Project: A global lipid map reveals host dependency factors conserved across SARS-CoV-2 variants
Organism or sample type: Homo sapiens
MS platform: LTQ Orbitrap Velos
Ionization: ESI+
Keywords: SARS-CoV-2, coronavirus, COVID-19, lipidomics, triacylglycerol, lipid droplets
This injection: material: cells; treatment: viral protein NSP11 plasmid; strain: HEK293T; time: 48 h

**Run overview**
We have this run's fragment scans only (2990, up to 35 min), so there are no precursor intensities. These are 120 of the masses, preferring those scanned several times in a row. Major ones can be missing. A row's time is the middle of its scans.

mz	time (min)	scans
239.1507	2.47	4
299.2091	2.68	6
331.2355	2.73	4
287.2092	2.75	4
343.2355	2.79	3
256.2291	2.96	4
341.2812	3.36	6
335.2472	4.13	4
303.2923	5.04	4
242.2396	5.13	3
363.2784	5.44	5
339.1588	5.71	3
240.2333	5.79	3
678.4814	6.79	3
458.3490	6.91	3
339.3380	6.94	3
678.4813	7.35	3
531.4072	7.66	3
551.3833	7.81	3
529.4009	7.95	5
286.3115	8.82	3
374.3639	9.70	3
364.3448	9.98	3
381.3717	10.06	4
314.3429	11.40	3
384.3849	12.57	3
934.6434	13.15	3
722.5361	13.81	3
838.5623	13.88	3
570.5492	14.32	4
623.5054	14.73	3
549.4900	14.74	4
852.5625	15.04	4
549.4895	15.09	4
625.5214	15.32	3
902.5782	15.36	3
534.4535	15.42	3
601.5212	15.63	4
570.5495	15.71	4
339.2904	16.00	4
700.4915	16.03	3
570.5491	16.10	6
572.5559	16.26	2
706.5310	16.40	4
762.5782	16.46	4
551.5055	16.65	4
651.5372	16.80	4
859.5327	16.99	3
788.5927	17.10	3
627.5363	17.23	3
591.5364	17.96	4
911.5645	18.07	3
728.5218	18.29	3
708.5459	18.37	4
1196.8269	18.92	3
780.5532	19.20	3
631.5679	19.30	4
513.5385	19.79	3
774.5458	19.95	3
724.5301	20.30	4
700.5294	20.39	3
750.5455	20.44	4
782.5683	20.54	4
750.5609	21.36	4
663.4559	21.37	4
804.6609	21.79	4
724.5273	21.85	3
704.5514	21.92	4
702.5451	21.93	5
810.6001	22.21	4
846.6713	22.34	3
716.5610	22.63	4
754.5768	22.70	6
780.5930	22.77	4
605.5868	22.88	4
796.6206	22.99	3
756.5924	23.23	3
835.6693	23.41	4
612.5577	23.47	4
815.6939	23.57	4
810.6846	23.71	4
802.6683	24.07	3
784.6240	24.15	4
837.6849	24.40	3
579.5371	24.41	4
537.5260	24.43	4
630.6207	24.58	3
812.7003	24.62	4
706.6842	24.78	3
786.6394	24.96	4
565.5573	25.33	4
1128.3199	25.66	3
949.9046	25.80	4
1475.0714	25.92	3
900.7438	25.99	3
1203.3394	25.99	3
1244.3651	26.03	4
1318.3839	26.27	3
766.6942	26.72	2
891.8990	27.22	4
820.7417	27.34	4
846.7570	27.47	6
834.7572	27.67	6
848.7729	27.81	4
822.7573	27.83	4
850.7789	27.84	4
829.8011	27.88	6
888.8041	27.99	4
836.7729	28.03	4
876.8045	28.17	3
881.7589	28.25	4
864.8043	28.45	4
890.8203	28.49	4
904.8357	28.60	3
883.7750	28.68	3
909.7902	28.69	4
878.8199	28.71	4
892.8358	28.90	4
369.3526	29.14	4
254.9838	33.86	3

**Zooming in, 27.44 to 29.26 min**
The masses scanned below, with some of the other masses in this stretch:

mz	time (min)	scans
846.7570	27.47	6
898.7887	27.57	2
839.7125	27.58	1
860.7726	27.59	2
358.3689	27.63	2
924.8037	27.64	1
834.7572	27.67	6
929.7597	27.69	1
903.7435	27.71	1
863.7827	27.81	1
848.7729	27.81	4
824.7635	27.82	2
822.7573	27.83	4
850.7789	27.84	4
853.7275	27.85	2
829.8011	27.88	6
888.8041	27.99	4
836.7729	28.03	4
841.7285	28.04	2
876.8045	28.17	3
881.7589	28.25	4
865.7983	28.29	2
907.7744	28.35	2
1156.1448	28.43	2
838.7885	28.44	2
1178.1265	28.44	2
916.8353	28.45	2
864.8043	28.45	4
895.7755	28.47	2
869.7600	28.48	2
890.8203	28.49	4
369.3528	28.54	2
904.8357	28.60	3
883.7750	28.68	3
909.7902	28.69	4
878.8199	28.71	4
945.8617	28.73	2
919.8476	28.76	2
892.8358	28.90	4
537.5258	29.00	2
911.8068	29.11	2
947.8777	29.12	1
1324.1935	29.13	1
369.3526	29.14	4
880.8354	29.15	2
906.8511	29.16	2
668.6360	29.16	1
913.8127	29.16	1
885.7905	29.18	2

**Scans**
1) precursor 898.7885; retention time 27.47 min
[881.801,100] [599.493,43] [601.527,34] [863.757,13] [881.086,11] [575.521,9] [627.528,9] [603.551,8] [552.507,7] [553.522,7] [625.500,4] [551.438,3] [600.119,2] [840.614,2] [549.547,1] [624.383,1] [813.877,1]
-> The ion is C57H104NO6+. Much of the strong signal is not assigned to this ion.

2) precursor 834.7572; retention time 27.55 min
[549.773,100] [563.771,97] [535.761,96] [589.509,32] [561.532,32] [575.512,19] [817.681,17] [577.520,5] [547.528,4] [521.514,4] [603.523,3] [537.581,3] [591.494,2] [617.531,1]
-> Tentative composition C52H100NO6+. Much of the strong signal is not assigned to this ion.

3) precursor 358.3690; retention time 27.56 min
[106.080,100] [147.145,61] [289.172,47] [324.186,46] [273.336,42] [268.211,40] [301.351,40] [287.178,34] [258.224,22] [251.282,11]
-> Tentative composition C22H48NO2+. Much of the strong signal is not assigned to this ion.

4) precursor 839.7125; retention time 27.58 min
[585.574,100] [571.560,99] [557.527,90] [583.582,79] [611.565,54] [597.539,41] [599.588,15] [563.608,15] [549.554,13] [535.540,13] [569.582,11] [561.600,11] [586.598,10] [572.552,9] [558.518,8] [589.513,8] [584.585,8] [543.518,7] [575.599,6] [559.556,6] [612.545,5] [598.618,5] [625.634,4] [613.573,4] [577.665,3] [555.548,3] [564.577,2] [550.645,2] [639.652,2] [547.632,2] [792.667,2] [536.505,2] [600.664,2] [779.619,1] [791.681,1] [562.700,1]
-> Tentative composition C52H96NaO6+. This ion alone may not settle the call.

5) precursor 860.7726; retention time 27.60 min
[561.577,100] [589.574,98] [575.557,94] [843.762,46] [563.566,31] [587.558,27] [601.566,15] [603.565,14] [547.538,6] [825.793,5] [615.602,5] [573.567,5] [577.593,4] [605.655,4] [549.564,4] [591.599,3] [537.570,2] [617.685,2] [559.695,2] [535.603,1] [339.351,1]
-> Tentative composition C54H102NO6+. A better scan would help confirm this.

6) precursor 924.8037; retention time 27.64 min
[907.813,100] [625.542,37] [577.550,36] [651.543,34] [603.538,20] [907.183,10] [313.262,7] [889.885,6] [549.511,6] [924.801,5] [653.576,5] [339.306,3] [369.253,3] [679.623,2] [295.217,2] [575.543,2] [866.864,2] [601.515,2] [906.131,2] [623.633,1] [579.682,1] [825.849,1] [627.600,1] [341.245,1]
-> The ion is C59H106NO6+.

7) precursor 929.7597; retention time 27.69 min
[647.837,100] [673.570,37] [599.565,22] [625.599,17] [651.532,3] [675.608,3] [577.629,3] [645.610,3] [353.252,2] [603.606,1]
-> The ion is C59H102NaO6+. A better scan would help confirm this.

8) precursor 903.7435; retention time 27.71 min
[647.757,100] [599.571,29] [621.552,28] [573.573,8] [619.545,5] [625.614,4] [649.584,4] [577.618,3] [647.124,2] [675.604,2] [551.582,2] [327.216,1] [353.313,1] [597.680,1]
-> The ion is C57H100NaO6+. A better scan would help confirm this. Much of the strong signal is not assigned to this ion.

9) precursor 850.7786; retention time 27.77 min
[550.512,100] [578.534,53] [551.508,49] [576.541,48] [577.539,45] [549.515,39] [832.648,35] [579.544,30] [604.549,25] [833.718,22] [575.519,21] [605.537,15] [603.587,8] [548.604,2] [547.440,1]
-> The ion is C53H102NO6+. What was isolated is the M+2 isotope of that ion.

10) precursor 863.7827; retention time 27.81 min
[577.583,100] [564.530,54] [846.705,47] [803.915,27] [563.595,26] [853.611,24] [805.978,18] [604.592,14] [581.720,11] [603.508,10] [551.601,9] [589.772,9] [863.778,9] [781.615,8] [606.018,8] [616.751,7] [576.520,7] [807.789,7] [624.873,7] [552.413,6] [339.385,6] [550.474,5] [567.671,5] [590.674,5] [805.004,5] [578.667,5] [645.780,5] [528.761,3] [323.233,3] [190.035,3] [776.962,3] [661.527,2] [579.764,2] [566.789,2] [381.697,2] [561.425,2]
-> Tentative composition C53H103N2O6+. This ion alone may not settle the call.

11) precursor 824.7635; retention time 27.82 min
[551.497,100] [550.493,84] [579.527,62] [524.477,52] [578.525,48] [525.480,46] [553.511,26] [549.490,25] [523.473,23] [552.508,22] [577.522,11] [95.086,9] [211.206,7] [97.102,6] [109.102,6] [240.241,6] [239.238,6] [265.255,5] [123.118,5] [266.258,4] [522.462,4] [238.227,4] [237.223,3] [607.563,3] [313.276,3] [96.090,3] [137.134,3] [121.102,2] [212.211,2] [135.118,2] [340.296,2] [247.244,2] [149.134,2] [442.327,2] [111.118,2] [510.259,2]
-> Fragments with one fitting formula: 109.102 C8H13+, 97.102 C7H13+, 95.086 C7H11+.

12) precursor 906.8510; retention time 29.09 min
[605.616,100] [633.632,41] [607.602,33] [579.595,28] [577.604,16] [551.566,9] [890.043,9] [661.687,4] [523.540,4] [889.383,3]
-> The ion is C57H112NO6+. A better scan would help confirm this.

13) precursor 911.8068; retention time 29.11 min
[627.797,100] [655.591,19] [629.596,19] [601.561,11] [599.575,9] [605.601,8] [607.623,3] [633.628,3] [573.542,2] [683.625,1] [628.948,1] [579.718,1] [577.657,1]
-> The ion is C57H108NaO6+. A better scan would help confirm this.

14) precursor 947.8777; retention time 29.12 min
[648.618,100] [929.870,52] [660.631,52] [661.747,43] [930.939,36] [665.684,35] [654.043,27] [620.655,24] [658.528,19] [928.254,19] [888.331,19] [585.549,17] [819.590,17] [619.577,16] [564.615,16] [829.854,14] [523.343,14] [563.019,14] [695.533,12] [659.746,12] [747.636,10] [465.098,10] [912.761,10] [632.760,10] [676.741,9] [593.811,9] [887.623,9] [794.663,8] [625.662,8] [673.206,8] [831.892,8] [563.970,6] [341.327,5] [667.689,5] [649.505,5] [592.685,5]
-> Tentative composition C59H115N2O6+. This ion alone may not settle the call. (p = 0.89).
Peaks:
- 585.549 C36H73O5+
- 625.662 C40H85N2O2+
- 659.746 C47H95+
- 660.631 C43H82NO3+
- 665.684 C44H89O3+
- 829.854 C55H109N2O2+
- 831.892 C57H115O2+
- 929.870 C59H113N2O5+ (H2O lost)

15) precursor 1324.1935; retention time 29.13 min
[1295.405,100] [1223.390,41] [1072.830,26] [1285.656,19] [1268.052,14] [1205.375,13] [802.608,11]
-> The ion is C90H156NaO4+. This ion alone may not settle the call. Much of the strong signal is not assigned to this ion.

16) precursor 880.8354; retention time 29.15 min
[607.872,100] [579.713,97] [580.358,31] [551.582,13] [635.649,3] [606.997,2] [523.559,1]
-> Tentative composition C55H110NO6+. Much of the strong signal is not assigned to this ion.

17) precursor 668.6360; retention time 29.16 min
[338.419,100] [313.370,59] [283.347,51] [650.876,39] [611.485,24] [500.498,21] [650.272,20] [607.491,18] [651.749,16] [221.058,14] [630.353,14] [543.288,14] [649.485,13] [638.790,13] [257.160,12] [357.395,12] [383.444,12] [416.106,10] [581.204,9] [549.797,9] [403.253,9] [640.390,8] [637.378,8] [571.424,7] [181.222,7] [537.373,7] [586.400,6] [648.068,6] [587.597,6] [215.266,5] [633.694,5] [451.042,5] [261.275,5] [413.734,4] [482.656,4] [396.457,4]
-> Tentative composition C45H82NO2+. A better scan would help confirm this.

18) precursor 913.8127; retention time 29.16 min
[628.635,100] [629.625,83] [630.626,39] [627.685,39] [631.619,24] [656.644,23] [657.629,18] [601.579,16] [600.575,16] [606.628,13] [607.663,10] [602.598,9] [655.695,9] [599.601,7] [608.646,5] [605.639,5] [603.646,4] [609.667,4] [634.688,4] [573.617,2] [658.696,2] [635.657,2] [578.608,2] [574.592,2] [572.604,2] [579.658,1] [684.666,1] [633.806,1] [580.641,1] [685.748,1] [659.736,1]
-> Tentative composition C57H108NaO6+. What was isolated is the M+2 isotope of that ion.

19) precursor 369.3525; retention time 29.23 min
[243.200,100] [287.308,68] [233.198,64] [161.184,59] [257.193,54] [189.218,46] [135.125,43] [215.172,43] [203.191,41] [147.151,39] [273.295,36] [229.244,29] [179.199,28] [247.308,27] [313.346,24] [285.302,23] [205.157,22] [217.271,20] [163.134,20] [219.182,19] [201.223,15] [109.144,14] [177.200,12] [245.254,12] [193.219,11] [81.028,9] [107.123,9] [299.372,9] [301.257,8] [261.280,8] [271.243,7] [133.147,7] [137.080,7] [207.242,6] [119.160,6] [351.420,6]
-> The ion is C27H45+. A better scan would help confirm this. Much of the strong signal is not assigned to this ion.

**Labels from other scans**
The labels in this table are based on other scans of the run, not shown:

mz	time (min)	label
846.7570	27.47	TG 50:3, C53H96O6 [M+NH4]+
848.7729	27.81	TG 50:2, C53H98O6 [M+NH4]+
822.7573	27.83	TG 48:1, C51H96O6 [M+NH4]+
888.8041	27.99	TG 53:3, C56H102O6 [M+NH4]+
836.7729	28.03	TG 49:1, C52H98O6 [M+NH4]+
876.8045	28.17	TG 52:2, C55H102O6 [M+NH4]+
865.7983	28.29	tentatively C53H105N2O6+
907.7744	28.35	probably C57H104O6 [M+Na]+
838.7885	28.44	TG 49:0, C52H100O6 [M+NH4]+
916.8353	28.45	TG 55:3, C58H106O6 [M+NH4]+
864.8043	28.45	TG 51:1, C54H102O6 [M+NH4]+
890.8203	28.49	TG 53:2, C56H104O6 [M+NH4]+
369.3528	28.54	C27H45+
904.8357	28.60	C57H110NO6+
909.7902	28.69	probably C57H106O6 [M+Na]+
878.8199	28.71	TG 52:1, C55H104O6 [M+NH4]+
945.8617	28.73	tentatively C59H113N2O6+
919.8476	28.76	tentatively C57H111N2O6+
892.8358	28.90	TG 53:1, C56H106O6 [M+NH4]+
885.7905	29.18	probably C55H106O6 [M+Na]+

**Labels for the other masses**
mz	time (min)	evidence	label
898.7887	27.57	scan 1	probably C57H104NO6+ (the spectrum may be mixed)
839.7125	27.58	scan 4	tentatively C52H96NaO6+
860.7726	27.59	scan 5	tentatively C54H102NO6+
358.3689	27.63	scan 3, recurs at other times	tentatively C22H48NO2+ (the spectrum may be mixed) (perhaps background, or a peak's tail)
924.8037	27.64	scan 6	probably C59H106NO6+
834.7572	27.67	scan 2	tentatively C52H100NO6+ (the spectrum may be mixed)
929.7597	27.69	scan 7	probably C59H102NaO6+
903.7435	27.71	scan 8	probably C57H100NaO6+ (the spectrum may be mixed)
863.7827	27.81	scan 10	tentatively C53H103N2O6+
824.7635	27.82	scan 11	no label
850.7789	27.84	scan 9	perhaps an isotope peak of C53H102NO6+
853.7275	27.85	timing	probably [M+Na]+ of the molecule that gives 848.7729 (TG 50:2)
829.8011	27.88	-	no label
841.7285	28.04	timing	probably [M+Na]+ of the molecule that gives 836.7729 (TG 49:1)
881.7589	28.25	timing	probably [M+Na]+ of the molecule that gives 876.8045 (TG 52:2)
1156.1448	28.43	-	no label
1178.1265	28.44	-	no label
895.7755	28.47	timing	probably [M+Na]+ of the molecule that gives 890.8203 (TG 53:2)
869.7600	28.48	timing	probably [M+Na]+ of the molecule that gives 864.8043 (TG 51:1)
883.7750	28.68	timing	probably [M+Na]+ of the molecule that gives 878.8199 (TG 52:1)
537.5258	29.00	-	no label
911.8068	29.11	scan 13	probably C57H108NaO6+
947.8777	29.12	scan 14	tentatively C59H115N2O6+
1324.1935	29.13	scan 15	probably C90H156NaO4+ (the spectrum may be mixed)
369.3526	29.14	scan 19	probably C27H45+ (the spectrum may be mixed)
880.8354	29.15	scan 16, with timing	probably [M+NH4]+ of the molecule that gives 885.7905 (C55H106O6)
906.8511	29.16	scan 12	probably C57H112NO6+
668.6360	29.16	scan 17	tentatively C45H82NO2+
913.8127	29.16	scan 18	perhaps an isotope peak of C57H108NaO6+

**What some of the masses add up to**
- At 27.81 min, 2 masses probably come from one molecule, TG 50:2 (C53H98O6): 848.7729 [M+NH4]+ and 853.7275 [M+Na]+.
- At 28.03 min, 2 masses probably come from one molecule, TG 49:1 (C52H98O6): 836.7729 [M+NH4]+ and 841.7285 [M+Na]+.
- At 28.17 min, 2 masses probably come from one molecule, TG 52:2 (C55H102O6): 876.8045 [M+NH4]+ and 881.7589 [M+Na]+.
- At 28.45 min, 2 masses probably come from one molecule, TG 51:1 (C54H102O6): 864.8043 [M+NH4]+ and 869.7600 [M+Na]+.
- At 28.49 min, 2 masses probably come from one molecule, TG 53:2 (C56H104O6): 890.8203 [M+NH4]+ and 895.7755 [M+Na]+.
- At 28.71 min, 2 masses probably come from one molecule, TG 52:1 (C55H104O6): 878.8199 [M+NH4]+ and 883.7750 [M+Na]+.
- At 29.18 min, 2 masses probably come from one molecule, C55H106O6: 885.7905 [M+Na]+ and 880.8354 [M+NH4]+.